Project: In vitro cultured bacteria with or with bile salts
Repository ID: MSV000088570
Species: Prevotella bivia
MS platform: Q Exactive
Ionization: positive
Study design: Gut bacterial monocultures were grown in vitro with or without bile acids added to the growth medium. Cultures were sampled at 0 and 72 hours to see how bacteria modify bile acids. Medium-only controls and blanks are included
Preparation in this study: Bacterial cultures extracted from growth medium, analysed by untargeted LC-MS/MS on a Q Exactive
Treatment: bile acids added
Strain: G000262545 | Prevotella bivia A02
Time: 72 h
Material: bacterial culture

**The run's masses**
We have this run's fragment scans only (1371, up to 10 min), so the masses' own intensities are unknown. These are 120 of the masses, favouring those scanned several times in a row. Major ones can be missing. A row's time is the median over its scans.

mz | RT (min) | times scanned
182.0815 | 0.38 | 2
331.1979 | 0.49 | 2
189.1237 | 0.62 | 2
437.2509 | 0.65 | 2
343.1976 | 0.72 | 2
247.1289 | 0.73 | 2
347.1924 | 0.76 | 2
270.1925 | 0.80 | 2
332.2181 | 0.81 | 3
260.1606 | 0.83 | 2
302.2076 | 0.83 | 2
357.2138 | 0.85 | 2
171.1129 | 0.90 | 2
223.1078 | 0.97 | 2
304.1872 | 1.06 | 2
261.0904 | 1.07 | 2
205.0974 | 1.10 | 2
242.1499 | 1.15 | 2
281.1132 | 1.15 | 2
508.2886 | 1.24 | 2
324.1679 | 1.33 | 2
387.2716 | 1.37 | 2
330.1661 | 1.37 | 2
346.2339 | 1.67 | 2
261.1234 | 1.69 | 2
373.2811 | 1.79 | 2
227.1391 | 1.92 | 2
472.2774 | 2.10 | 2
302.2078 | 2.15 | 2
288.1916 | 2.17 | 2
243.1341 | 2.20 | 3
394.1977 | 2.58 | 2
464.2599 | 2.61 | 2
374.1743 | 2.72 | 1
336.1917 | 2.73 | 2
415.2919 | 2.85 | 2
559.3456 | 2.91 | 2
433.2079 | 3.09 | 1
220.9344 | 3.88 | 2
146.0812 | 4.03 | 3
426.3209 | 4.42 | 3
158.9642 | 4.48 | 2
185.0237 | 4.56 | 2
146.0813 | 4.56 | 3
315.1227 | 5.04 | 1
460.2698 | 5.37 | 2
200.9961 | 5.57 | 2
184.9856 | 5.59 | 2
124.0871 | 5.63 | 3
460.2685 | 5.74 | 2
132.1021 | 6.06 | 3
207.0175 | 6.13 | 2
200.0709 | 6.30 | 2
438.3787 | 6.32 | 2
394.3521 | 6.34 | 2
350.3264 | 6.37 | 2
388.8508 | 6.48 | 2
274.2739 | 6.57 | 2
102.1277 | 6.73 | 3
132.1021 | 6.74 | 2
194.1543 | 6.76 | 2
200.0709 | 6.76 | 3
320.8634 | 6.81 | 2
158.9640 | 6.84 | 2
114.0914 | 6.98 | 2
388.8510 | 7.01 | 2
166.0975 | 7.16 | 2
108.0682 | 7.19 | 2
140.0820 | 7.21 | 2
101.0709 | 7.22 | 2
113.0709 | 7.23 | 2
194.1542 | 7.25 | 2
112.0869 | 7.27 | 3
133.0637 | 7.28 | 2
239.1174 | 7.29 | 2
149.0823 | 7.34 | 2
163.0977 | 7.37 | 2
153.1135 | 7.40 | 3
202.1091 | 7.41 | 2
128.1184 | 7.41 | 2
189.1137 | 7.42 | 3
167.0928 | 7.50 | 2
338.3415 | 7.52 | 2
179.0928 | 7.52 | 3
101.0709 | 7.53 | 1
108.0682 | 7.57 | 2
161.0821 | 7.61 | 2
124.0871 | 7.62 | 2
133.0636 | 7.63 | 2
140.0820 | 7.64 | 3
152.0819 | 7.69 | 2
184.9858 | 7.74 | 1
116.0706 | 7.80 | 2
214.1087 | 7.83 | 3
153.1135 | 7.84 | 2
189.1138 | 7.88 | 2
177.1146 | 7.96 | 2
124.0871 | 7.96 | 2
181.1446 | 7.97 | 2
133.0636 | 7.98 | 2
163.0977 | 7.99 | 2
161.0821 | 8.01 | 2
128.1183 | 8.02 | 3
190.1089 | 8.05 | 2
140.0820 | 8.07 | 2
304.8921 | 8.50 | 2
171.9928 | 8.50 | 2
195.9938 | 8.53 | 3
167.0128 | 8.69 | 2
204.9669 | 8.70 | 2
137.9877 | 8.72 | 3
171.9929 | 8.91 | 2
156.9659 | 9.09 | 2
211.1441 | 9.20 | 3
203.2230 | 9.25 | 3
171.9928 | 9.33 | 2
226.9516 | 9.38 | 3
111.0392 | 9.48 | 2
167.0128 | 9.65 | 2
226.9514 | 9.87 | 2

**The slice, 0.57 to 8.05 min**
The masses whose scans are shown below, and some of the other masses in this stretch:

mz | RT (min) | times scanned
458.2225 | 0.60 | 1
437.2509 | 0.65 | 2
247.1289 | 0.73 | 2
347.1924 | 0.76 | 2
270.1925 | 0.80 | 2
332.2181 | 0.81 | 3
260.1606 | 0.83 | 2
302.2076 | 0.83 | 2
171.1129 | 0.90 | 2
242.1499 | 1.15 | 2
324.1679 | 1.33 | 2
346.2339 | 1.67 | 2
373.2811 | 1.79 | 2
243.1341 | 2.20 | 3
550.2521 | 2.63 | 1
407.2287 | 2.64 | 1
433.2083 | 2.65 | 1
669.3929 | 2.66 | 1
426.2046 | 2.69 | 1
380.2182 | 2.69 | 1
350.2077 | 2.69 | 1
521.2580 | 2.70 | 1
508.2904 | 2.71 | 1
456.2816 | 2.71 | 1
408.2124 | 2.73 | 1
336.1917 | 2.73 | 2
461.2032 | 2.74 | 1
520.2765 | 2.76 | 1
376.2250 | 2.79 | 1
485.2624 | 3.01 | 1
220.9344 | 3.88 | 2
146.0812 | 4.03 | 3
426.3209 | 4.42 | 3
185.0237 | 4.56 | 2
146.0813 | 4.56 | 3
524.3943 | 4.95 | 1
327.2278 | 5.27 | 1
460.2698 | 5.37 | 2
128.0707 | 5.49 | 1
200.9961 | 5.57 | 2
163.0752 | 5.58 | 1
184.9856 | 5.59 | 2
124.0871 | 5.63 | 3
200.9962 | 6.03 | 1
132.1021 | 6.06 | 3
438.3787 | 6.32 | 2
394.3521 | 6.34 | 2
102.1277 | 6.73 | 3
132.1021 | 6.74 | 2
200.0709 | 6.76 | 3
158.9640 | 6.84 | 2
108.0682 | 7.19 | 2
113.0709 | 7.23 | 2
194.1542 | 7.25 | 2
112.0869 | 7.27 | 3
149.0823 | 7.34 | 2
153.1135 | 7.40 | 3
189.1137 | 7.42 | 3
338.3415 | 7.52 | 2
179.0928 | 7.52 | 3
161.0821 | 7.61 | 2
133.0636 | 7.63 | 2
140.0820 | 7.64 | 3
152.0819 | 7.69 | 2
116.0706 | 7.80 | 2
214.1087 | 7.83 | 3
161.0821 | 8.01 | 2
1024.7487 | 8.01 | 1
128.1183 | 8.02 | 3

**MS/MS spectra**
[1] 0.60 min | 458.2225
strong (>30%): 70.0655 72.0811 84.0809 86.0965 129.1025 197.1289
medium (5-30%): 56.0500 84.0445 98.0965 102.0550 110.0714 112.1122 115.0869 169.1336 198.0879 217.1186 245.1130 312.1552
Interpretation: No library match. Formula: undetermined. Fragments with one fitting formula: 169.1336 C9H17N2O+, 129.1025 C6H13N2O+, 115.0869 C5H11N2O+, 112.1122 C7H14N+, 110.0714 C5H8N3+, 102.0550 C4H8NO2+, 98.0965 C6H12N+, 86.0965 C5H12N+, 84.0809 C5H10N+, 84.0445 C4H6NO+, 72.0811 C4H10N+, 70.0655 C4H8N+, 56.0500 C3H6N+. Possible markers: 110.0714 (histidine immonium), 86.0965 (leucine or isoleucine immonium), 84.0809 (lysine or pipecolate immonium).

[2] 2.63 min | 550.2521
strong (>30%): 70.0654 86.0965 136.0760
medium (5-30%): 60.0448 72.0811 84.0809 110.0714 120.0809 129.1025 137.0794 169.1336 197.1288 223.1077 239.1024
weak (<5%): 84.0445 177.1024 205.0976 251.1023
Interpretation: Tentative composition C25H36N5O9+. (p = 0.90). Likely class: Polypeptides. This scan alone may not settle the call.
Assigned peaks:
60.0448: C2H6NO+
70.0654: C4H8N+
72.0811: C4H10N+
84.0445: C4H6NO+
84.0809: C5H10N+
86.0965: C5H12N+
110.0714: C5H8N3+
120.0809: C8H10N+
129.1025: C6H13N2O+
136.0760: C8H10NO+
169.1336: C9H17N2O+
177.1024: C10H13N2O+
197.1288: C10H17N2O2+
205.0976: C11H13N2O2+
223.1077: C11H15N2O3+
239.1024: C11H15N2O4+
251.1023: C12H15N2O4+

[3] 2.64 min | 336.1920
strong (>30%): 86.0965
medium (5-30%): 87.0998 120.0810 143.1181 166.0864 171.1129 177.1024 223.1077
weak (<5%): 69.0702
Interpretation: Tentatively Ile-Gly-Phe, CCC(C)C(N)C(=O)NCC(=O)NC(Cc1ccccc1)C(=O)O or a related isomer (C17H25N3O4, [M+H]+). (p = 0.61). Likely class: Polypeptides.
Assigned peaks:
69.0702: C5H9+
86.0965: C5H12N+
120.0810: C8H10N+
143.1181: C7H15N2O+
166.0864: C9H12NO2+
171.1129: C8H15N2O2+
177.1024: C10H13N2O+
223.1077: C11H15N2O3+

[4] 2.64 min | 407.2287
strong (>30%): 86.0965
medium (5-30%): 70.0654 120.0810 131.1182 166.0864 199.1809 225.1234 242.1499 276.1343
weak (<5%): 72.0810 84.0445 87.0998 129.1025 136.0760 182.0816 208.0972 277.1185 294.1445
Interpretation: Tentatively Leu-Gln-Phe, CC(C)CC(N)C(=O)NC(CCC(N)=O)C(=O)NC(Cc1ccccc1)C(=O)O or a related isomer (C20H30N4O5, [M+H]+). (p = 0.52). Likely class: Polypeptides.
Assigned peaks:
70.0654: C4H8N+
86.0965: C5H12N+
120.0810: C8H10N+
129.1025: C6H13N2O+
131.1182: C6H15N2O+
136.0760: C8H10NO+
166.0864: C9H12NO2+
182.0816: C9H12NO3+
199.1809: C11H23N2O+
225.1234: C11H17N2O3+
242.1499: C11H20N3O3+
276.1343: C14H18N3O3+

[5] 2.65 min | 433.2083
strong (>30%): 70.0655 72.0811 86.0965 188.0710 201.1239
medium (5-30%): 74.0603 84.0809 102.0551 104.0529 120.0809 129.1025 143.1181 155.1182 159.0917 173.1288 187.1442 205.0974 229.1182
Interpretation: Tentatively CC(C)C(N)C(=O)NC(CCC(=O)O)C(=O)NC(Cc1c[nH]c2ccccc12)C(=O)O or a related isomer (C21H28N4O6, [M+H]+). (p = 0.52). Likely class: Polypeptides.
Chance of each structure for C21H28N4O6 [M+H]+:
CC(C)C(N)C(=O)NC(CCC(=O)O)C(=O)NC(Cc1c[nH]c2ccccc12)C(=O)O: 0.34
CC(C)C(NC(=O)C(N)CCC(=O)O)C(=O)NC(Cc1c[nH]c2ccccc12)C(=O)O: 0.07
other: 0.59
Assigned peaks:
70.0655: C4H8N+
72.0811: C4H10N+
74.0603: C3H8NO+
84.0809: C5H10N+
86.0965: C5H12N+
102.0551: C4H8NO2+
120.0809: C8H10N+
129.1025: C6H13N2O+
143.1181: C7H15N2O+
155.1182: C8H15N2O+
159.0917: C10H11N2+
173.1288: C8H17N2O2+
187.1442: C9H19N2O2+
188.0710: C11H10NO2+
201.1239: C9H17N2O3+
205.0974: C11H13N2O2+
229.1182: C10H17N2O4+

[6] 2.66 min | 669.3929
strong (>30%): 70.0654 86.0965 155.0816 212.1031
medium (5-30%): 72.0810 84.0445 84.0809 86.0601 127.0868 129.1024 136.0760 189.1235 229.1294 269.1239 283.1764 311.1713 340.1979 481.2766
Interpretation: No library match. Formula: undetermined. Fragments with one fitting formula: 155.0816 C7H11N2O2+, 136.0760 C8H10NO+, 129.1024 C6H13N2O+, 127.0868 C6H11N2O+, 86.0965 C5H12N+, 86.0601 C4H8NO+, 84.0809 C5H10N+, 84.0445 C4H6NO+, 72.0810 C4H10N+, 70.0654 C4H8N+. Possible markers: 136.0760 (tyrosine immonium), 86.0965 (leucine or isoleucine immonium), 70.0654 (proline immonium).

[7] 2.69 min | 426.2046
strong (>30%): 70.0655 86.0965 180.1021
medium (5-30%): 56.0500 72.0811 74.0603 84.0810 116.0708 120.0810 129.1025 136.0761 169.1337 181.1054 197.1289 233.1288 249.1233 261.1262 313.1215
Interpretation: Ion C20H32N3O5S+, likely [M+H]+ of C20H31N3O5S; structure open. (p = 0.81).
Assigned peaks:
56.0500: C3H6N+
70.0655: C4H8N+
72.0811: C4H10N+
74.0603: C3H8NO+
84.0810: C5H10N+
86.0965: C5H12N+
116.0708: C5H10NO2+
120.0810: C8H10N+
129.1025: C6H13N2O+
136.0761: C8H10NO+
169.1337: C9H17N2O+
180.1021: C10H14NO2+
197.1289: C10H17N2O2+
233.1288: C13H17N2O2+
249.1233: C13H17N2O3+
313.1215: C14H21N2O4S+

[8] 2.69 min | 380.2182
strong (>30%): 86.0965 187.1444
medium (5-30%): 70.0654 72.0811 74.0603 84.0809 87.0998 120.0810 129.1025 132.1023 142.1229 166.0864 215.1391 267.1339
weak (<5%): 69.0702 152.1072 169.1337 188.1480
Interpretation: Tentatively Ile-Thr-Phe, CCC(C)C(N)C(=O)NC(C(=O)NC(Cc1ccccc1)C(=O)O)C(C)O or a related isomer (C19H29N3O5, [M+H]+). (p = 0.57). Likely class: Polypeptides.
Assigned peaks:
70.0654: C4H8N+
72.0811: C4H10N+
74.0603: C3H8NO+
84.0809: C5H10N+
86.0965: C5H12N+
120.0810: C8H10N+
129.1025: C6H13N2O+
132.1023: C6H14NO2+
142.1229: C8H16NO+
166.0864: C9H12NO2+
169.1337: C9H17N2O+
187.1444: C9H19N2O2+
215.1391: C10H19N2O3+
267.1339: C13H19N2O4+

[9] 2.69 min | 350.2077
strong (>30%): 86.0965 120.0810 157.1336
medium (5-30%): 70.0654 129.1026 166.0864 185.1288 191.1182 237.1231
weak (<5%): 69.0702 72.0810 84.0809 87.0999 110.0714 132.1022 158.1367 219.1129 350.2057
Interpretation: Ion C18H28N3O4+, likely [M+H]+ of C18H27N3O4; structure open. (p = 0.99). Likely class: Polypeptides.
Chance of each structure for C18H27N3O4 [M+H]+:
Ala-Ile-Phe, CCC(C)C(NC(=O)C(C)N)C(=O)NC(Cc1ccccc1)C(=O)O: 0.08
Leu-Ala-Phe, CC(C)CC(N)C(=O)NC(C)C(=O)NC(Cc1ccccc1)C(=O)O: 0.05
other: 0.87
Assigned peaks:
70.0654: C4H8N+
72.0810: C4H10N+
84.0809: C5H10N+
86.0965: C5H12N+
120.0810: C8H10N+
129.1026: C6H13N2O+
157.1336: C8H17N2O+
166.0864: C9H12NO2+
185.1288: C9H17N2O2+
191.1182: C11H15N2O+
237.1231: C12H17N2O3+
350.2057: C18H28N3O4+ (precursor)

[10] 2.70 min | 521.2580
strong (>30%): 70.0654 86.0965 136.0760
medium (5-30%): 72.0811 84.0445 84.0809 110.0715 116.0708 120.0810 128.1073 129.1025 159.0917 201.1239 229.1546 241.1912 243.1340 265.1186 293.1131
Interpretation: Ion C25H37N4O8+, likely [M+H]+ of C25H36N4O8; structure open. This scan alone may not settle the call. (p = 0.74).
Chance of each structure for C25H36N4O8 [M+H]+:
CCC(C)C(NC(=O)C(CCC(=O)O)NC(=O)C(N)Cc1ccc(O)cc1)C(=O)N1CCCC1C(=O)O (in silico): 0.06
CC(C)CC(NC(=O)C(CCC(=O)O)NC(=O)C(N)Cc1ccc(O)cc1)C(=O)N1CCCC1C(=O)O (in silico): 0.05
other: 0.89
Assigned peaks:
70.0654: C4H8N+
72.0811: C4H10N+
84.0445: C4H6NO+
84.0809: C5H10N+
86.0965: C5H12N+
110.0715: C5H8N3+
116.0708: C5H10NO2+
120.0810: C8H10N+
128.1073: C7H14NO+
129.1025: C6H13N2O+
136.0760: C8H10NO+
159.0917: C10H11N2+
201.1239: C9H17N2O3+
229.1546: C11H21N2O3+
241.1912: C13H25N2O2+
243.1340: C11H19N2O4+
265.1186: C13H17N2O4+
293.1131: C14H17N2O5+

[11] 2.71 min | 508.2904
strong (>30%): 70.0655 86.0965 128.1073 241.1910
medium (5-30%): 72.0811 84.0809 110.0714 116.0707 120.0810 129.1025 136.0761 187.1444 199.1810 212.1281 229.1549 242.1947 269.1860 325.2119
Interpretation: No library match. Formula: undetermined. Fragments with one fitting formula: 136.0761 C8H10NO+, 129.1025 C6H13N2O+, 128.1073 C7H14NO+, 120.0810 C8H10N+, 116.0707 C5H10NO2+, 110.0714 C5H8N3+, 86.0965 C5H12N+, 84.0809 C5H10N+, 72.0811 C4H10N+, 70.0655 C4H8N+. Possible markers: 86.0965 (leucine or isoleucine immonium), 70.0655 (proline immonium).

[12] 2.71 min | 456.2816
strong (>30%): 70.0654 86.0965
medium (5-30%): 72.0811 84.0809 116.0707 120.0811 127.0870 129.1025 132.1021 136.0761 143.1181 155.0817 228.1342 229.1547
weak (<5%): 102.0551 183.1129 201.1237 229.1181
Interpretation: Ion C21H38N5O6+, likely [M+H]+ of C21H37N5O6; structure open. (p = 0.81).
Assigned peaks:
70.0654: C4H8N+
72.0811: C4H10N+
84.0809: C5H10N+
86.0965: C5H12N+
116.0707: C5H10NO2+
120.0811: C8H10N+
127.0870: C6H11N2O+
129.1025: C6H13N2O+
132.1021: C6H14NO2+
136.0761: C8H10NO+
143.1181: C7H15N2O+
155.0817: C7H11N2O2+
183.1129: C9H15N2O2+
201.1237: C9H17N2O3+
228.1342: C10H18N3O3+
229.1547: C11H21N2O3+

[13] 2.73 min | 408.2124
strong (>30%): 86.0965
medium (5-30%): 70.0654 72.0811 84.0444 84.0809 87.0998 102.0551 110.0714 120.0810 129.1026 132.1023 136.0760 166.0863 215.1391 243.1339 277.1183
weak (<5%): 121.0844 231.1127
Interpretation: Ion C20H30N3O6+, likely [M+H]+ of C20H29N3O6; structure open. (p = 0.97). Likely class: Polypeptides.
Chance of each structure for C20H29N3O6 [M+H]+:
Glu-Phe-Ile, CCC(C)C(NC(=O)C(Cc1ccccc1)NC(=O)C(N)CCC(=O)O)C(=O)O: 0.10
Glu-Ile-Phe, CCC(C)C(NC(=O)C(N)CCC(=O)O)C(=O)NC(Cc1ccccc1)C(=O)O: 0.07
other: 0.83
Assigned peaks:
70.0654: C4H8N+
72.0811: C4H10N+
84.0444: C4H6NO+
84.0809: C5H10N+
86.0965: C5H12N+
102.0551: C4H8NO2+
110.0714: C5H8N3+
120.0810: C8H10N+
129.1026: C6H13N2O+
132.1023: C6H14NO2+
136.0760: C8H10NO+
166.0863: C9H12NO2+
215.1391: C10H19N2O3+
231.1127: C13H15N2O2+
243.1339: C11H19N2O4+
277.1183: C14H17N2O4+

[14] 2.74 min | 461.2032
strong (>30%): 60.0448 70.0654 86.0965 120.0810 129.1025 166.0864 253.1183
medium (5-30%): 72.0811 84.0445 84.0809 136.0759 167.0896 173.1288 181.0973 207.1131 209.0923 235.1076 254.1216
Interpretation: Ion C22H29N4O7+, likely [M+H]+ of C22H28N4O7; structure open. (p = 0.77).
Assigned peaks:
60.0448: C2H6NO+
70.0654: C4H8N+
72.0811: C4H10N+
84.0445: C4H6NO+
84.0809: C5H10N+
86.0965: C5H12N+
120.0810: C8H10N+
129.1025: C6H13N2O+
136.0759: C8H10NO+
166.0864: C9H12NO2+
173.1288: C8H17N2O2+
181.0973: C9H13N2O2+
207.1131: C11H15N2O2+
209.0923: C10H13N2O3+
235.1076: C12H15N2O3+
253.1183: C12H17N2O4+

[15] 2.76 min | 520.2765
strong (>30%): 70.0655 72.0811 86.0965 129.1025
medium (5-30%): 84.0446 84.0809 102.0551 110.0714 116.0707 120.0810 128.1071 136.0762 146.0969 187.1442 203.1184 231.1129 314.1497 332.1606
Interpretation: Tentative composition C25H38N5O7+. This spectrum alone may not be enough to confirm it. (p = 0.63).
Assigned peaks:
70.0655: C4H8N+
72.0811: C4H10N+
84.0446: C4H6NO+
84.0809: C5H10N+
86.0965: C5H12N+
102.0551: C4H8NO2+
110.0714: C5H8N3+
116.0707: C5H10NO2+
120.0810: C8H10N+
128.1071: C7H14NO+
129.1025: C6H13N2O+
136.0762: C8H10NO+
146.0969: C10H12N+
187.1442: C9H19N2O2+
203.1184: C12H15N2O+
231.1129: C13H15N2O2+
314.1497: C17H20N3O3+
332.1606: C17H22N3O4+

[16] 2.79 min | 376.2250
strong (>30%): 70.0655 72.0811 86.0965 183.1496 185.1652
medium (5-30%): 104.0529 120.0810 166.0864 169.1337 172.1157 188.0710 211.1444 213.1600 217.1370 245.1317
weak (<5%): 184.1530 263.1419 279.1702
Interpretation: Ion C20H30N3O4+, likely [M+H]+ of C20H29N3O4; structure open. (p = 0.72).
Assigned peaks:
70.0655: C4H8N+
72.0811: C4H10N+
86.0965: C5H12N+
120.0810: C8H10N+
166.0864: C9H12NO2+
169.1337: C9H17N2O+
183.1496: C10H19N2O+
185.1652: C10H21N2O+
188.0710: C11H10NO2+
211.1444: C11H19N2O2+
213.1600: C11H21N2O2+
245.1317: C19H17+
279.1702: C15H23N2O3+

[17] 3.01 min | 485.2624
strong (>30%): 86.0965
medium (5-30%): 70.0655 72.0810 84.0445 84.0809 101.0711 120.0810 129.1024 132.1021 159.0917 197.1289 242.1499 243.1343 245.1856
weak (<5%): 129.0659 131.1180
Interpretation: Tentative composition C22H37N4O8+. (p = 0.68).
Assigned peaks:
70.0655: C4H8N+
72.0810: C4H10N+
84.0445: C4H6NO+
84.0809: C5H10N+
86.0965: C5H12N+
101.0711: C4H9N2O+
120.0810: C8H10N+
129.0659: C5H9N2O2+
129.1024: C6H13N2O+
131.1180: C6H15N2O+
132.1021: C6H14NO2+
159.0917: C10H11N2+
197.1289: C10H17N2O2+
242.1499: C11H20N3O3+
243.1343: C11H19N2O4+
245.1856: C12H25N2O3+

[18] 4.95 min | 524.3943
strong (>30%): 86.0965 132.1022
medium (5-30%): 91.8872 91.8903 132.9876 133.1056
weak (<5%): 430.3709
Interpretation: Tentative composition C30H54NO6+. Another ion of the same compound would help confirm this. (p = 0.63).
Assigned peaks:
86.0965: C5H12N+
132.1022: C6H14NO2+

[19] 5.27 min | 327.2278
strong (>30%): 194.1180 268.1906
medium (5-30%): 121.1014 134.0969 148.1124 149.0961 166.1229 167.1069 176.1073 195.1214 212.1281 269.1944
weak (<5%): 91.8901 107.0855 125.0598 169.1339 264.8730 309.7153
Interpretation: Ion C17H31N2O4+, likely [M+NH4]+ of C17H27NO4; structure open. (p = 0.98).
Assigned peaks:
121.1014: C9H13+
125.0598: C7H9O2+
134.0969: C9H12N+
148.1124: C10H14N+
149.0961: C10H13O+
166.1229: C10H16NO+
167.1069: C10H15O2+
176.1073: C11H14NO+
194.1180: C11H16NO2+
212.1281: C11H18NO3+
268.1906: C15H26NO3+

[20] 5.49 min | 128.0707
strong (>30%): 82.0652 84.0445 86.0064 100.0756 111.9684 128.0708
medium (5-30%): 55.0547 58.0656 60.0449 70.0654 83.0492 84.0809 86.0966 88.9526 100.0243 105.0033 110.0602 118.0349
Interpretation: The ion is C6H10NO2+. (p = 1.00). Likely class: Carboxylic acids and derivatives.
Chance of each structure for C6H11NO3 [M+H-H2O]+:
Allysine, NC(CCCC=O)C(=O)O: 0.07
5-oxo-norleucine, CC(=O)CCC(N)C(=O)O: 0.04
4-amino-5-oxohexanoic acid, CC(=O)C(N)CCC(=O)O: 0.04
other: 0.85
Assigned peaks:
55.0547: C4H7+
58.0656: C3H8N+
60.0449: C2H6NO+
70.0654: C4H8N+
82.0652: C5H8N+
83.0492: C5H7O+
84.0445: C4H6NO+
84.0809: C5H10N+
100.0756: C5H10NO+
110.0602: C6H8NO+
128.0708: C6H10NO2+ (precursor)

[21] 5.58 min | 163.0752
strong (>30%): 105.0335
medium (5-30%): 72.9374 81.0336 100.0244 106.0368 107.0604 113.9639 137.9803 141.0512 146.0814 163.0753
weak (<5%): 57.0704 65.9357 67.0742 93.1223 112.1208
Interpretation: The ion is C10H11O2+. May be an in-source fragment. (p = 1.00).
Assigned peaks:
81.0336: C5H5O+
105.0335: C7H5O+
163.0753: C10H11O2+ (precursor)

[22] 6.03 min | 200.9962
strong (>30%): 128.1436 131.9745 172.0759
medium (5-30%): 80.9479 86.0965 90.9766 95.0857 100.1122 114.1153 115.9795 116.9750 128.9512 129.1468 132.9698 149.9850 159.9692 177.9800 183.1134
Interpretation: Reads as inorganic or metal-containing ion. (p = 0.80)

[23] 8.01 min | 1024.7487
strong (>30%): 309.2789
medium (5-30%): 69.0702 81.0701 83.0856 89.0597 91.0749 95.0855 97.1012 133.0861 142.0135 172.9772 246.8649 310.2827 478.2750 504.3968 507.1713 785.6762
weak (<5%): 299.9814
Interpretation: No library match. Formula: undetermined. Fragments with one fitting formula: 142.0135 C5H4NO4+, 133.0861 C6H13O3+, 97.1012 C7H13+, 95.0855 C7H11+, 91.0749 C4H11O2+, 89.0597 C4H9O2+, 83.0856 C6H11+, 81.0701 C6H9+, 69.0702 C5H9+. Possible markers: 89.0597 (polyethylene glycol unit).

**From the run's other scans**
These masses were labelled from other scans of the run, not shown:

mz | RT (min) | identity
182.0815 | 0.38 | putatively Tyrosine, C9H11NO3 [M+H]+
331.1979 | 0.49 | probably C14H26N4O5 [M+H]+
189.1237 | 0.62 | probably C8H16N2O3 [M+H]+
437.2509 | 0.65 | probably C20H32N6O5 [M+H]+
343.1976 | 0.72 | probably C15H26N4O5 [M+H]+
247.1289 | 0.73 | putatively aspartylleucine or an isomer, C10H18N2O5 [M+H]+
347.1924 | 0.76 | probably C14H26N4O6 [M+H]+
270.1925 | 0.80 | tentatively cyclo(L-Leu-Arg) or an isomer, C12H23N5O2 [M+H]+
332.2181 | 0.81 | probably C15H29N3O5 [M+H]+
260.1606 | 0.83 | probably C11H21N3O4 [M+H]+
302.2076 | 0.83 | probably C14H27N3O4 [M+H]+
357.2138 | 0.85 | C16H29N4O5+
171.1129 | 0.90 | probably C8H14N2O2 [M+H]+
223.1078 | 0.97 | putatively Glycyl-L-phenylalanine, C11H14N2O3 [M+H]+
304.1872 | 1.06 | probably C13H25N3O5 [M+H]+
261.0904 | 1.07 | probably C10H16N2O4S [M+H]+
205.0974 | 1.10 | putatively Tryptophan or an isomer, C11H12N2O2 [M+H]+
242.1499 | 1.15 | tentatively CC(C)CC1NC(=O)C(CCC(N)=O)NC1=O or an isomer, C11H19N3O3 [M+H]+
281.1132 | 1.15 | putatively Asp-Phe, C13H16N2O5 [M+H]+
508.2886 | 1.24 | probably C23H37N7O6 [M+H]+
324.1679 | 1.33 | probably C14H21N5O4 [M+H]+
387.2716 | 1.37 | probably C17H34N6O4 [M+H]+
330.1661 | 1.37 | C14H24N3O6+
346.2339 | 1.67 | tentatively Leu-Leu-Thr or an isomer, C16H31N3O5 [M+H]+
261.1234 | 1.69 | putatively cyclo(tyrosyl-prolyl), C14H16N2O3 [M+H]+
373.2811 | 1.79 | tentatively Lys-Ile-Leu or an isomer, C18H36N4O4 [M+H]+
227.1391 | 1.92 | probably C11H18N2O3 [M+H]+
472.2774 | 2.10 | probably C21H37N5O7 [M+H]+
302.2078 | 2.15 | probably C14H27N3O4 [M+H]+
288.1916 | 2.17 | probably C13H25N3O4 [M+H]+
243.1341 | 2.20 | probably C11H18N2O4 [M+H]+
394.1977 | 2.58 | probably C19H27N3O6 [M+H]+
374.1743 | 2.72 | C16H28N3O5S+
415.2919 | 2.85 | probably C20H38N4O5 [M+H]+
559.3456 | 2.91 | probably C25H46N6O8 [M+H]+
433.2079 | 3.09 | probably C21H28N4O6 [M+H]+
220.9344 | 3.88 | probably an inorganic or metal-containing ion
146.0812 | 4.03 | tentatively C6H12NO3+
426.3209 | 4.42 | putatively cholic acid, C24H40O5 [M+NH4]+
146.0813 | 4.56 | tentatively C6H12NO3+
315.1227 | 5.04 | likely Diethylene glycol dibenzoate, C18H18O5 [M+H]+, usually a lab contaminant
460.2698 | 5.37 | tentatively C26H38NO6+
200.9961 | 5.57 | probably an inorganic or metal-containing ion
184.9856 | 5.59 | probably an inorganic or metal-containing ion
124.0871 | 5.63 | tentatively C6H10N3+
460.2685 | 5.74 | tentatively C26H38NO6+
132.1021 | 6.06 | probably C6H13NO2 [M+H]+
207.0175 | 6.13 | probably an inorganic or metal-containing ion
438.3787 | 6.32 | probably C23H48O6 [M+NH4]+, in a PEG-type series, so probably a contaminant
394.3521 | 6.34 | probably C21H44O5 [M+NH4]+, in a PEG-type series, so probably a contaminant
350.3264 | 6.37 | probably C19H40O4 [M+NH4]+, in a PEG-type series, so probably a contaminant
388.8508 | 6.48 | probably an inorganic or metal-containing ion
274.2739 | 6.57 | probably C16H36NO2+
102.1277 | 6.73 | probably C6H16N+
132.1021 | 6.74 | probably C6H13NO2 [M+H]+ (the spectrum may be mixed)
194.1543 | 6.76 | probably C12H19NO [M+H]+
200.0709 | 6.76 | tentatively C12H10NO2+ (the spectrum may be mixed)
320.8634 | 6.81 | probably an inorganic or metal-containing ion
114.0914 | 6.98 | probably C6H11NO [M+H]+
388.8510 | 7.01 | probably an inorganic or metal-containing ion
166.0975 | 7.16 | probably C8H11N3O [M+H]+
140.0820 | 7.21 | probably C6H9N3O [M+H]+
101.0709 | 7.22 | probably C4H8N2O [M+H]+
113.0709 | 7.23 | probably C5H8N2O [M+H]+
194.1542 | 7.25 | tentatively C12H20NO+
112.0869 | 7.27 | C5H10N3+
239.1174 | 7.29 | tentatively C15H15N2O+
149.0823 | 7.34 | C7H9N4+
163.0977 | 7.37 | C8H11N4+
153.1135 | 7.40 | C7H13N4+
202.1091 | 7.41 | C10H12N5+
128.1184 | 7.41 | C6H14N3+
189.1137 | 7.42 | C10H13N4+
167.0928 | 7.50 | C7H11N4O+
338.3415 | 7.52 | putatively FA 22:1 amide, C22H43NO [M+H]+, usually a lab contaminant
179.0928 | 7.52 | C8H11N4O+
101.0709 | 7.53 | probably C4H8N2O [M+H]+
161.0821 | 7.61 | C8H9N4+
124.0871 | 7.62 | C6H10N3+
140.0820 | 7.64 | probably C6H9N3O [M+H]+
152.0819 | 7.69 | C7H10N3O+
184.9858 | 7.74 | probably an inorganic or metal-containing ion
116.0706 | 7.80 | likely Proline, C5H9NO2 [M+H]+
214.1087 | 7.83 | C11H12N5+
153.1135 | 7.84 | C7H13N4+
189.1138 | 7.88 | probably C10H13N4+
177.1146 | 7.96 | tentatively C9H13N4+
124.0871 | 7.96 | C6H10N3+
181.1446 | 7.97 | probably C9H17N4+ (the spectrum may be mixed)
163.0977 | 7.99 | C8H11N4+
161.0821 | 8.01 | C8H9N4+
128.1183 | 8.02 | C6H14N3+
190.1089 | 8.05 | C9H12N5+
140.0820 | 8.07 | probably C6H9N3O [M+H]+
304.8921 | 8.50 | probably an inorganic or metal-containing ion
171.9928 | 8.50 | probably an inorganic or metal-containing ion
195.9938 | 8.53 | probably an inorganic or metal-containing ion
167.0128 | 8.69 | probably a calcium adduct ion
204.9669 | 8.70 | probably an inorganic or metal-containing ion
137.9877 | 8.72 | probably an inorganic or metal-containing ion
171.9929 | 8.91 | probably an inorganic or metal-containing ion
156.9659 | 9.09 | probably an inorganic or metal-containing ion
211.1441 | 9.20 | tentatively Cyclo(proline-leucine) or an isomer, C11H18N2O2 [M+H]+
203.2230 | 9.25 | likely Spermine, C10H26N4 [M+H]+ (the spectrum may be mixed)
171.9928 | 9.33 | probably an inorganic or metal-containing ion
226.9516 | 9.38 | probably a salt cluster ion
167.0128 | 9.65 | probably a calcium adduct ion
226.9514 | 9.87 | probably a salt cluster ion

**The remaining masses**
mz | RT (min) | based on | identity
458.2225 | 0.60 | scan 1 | not assigned
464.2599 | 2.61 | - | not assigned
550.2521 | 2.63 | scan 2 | tentatively C25H36N5O9+
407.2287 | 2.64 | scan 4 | tentatively Leu-Gln-Phe or an isomer, C20H30N4O5 [M+H]+
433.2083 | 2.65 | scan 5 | tentatively CC(C)C(N)C(=O)NC(CCC(=O)O)C(=O)NC(Cc1c[nH]c2ccccc12)C(=O)O or an isomer, C21H28N4O6 [M+H]+
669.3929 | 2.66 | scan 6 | not assigned
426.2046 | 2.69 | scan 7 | probably C20H31N3O5S [M+H]+
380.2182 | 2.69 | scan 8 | tentatively Ile-Thr-Phe or an isomer, C19H29N3O5 [M+H]+
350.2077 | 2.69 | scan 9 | probably C18H27N3O4 [M+H]+
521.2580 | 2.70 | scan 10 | probably C25H36N4O8 [M+H]+
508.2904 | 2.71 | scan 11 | not assigned
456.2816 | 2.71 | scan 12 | probably C21H37N5O6 [M+H]+
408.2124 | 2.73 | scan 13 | probably C20H29N3O6 [M+H]+
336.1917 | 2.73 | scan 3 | tentatively Ile-Gly-Phe or an isomer, C17H25N3O4 [M+H]+
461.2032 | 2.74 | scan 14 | probably C22H28N4O7 [M+H]+
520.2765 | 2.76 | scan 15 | tentatively C25H38N5O7+
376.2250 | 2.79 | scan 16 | probably C20H29N3O4 [M+H]+
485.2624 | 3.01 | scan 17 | tentatively C22H37N4O8+
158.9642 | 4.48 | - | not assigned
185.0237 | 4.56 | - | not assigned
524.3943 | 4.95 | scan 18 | tentatively C30H54NO6+
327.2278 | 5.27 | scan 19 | probably C17H27NO4 [M+NH4]+
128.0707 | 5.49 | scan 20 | C6H10NO2+
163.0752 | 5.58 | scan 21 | C10H11O2+
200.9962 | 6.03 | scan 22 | probably an inorganic or metal-containing ion
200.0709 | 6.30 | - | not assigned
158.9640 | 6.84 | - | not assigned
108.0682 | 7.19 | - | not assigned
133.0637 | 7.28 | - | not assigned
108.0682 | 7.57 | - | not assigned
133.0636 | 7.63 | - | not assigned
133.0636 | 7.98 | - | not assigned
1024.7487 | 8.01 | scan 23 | not assigned
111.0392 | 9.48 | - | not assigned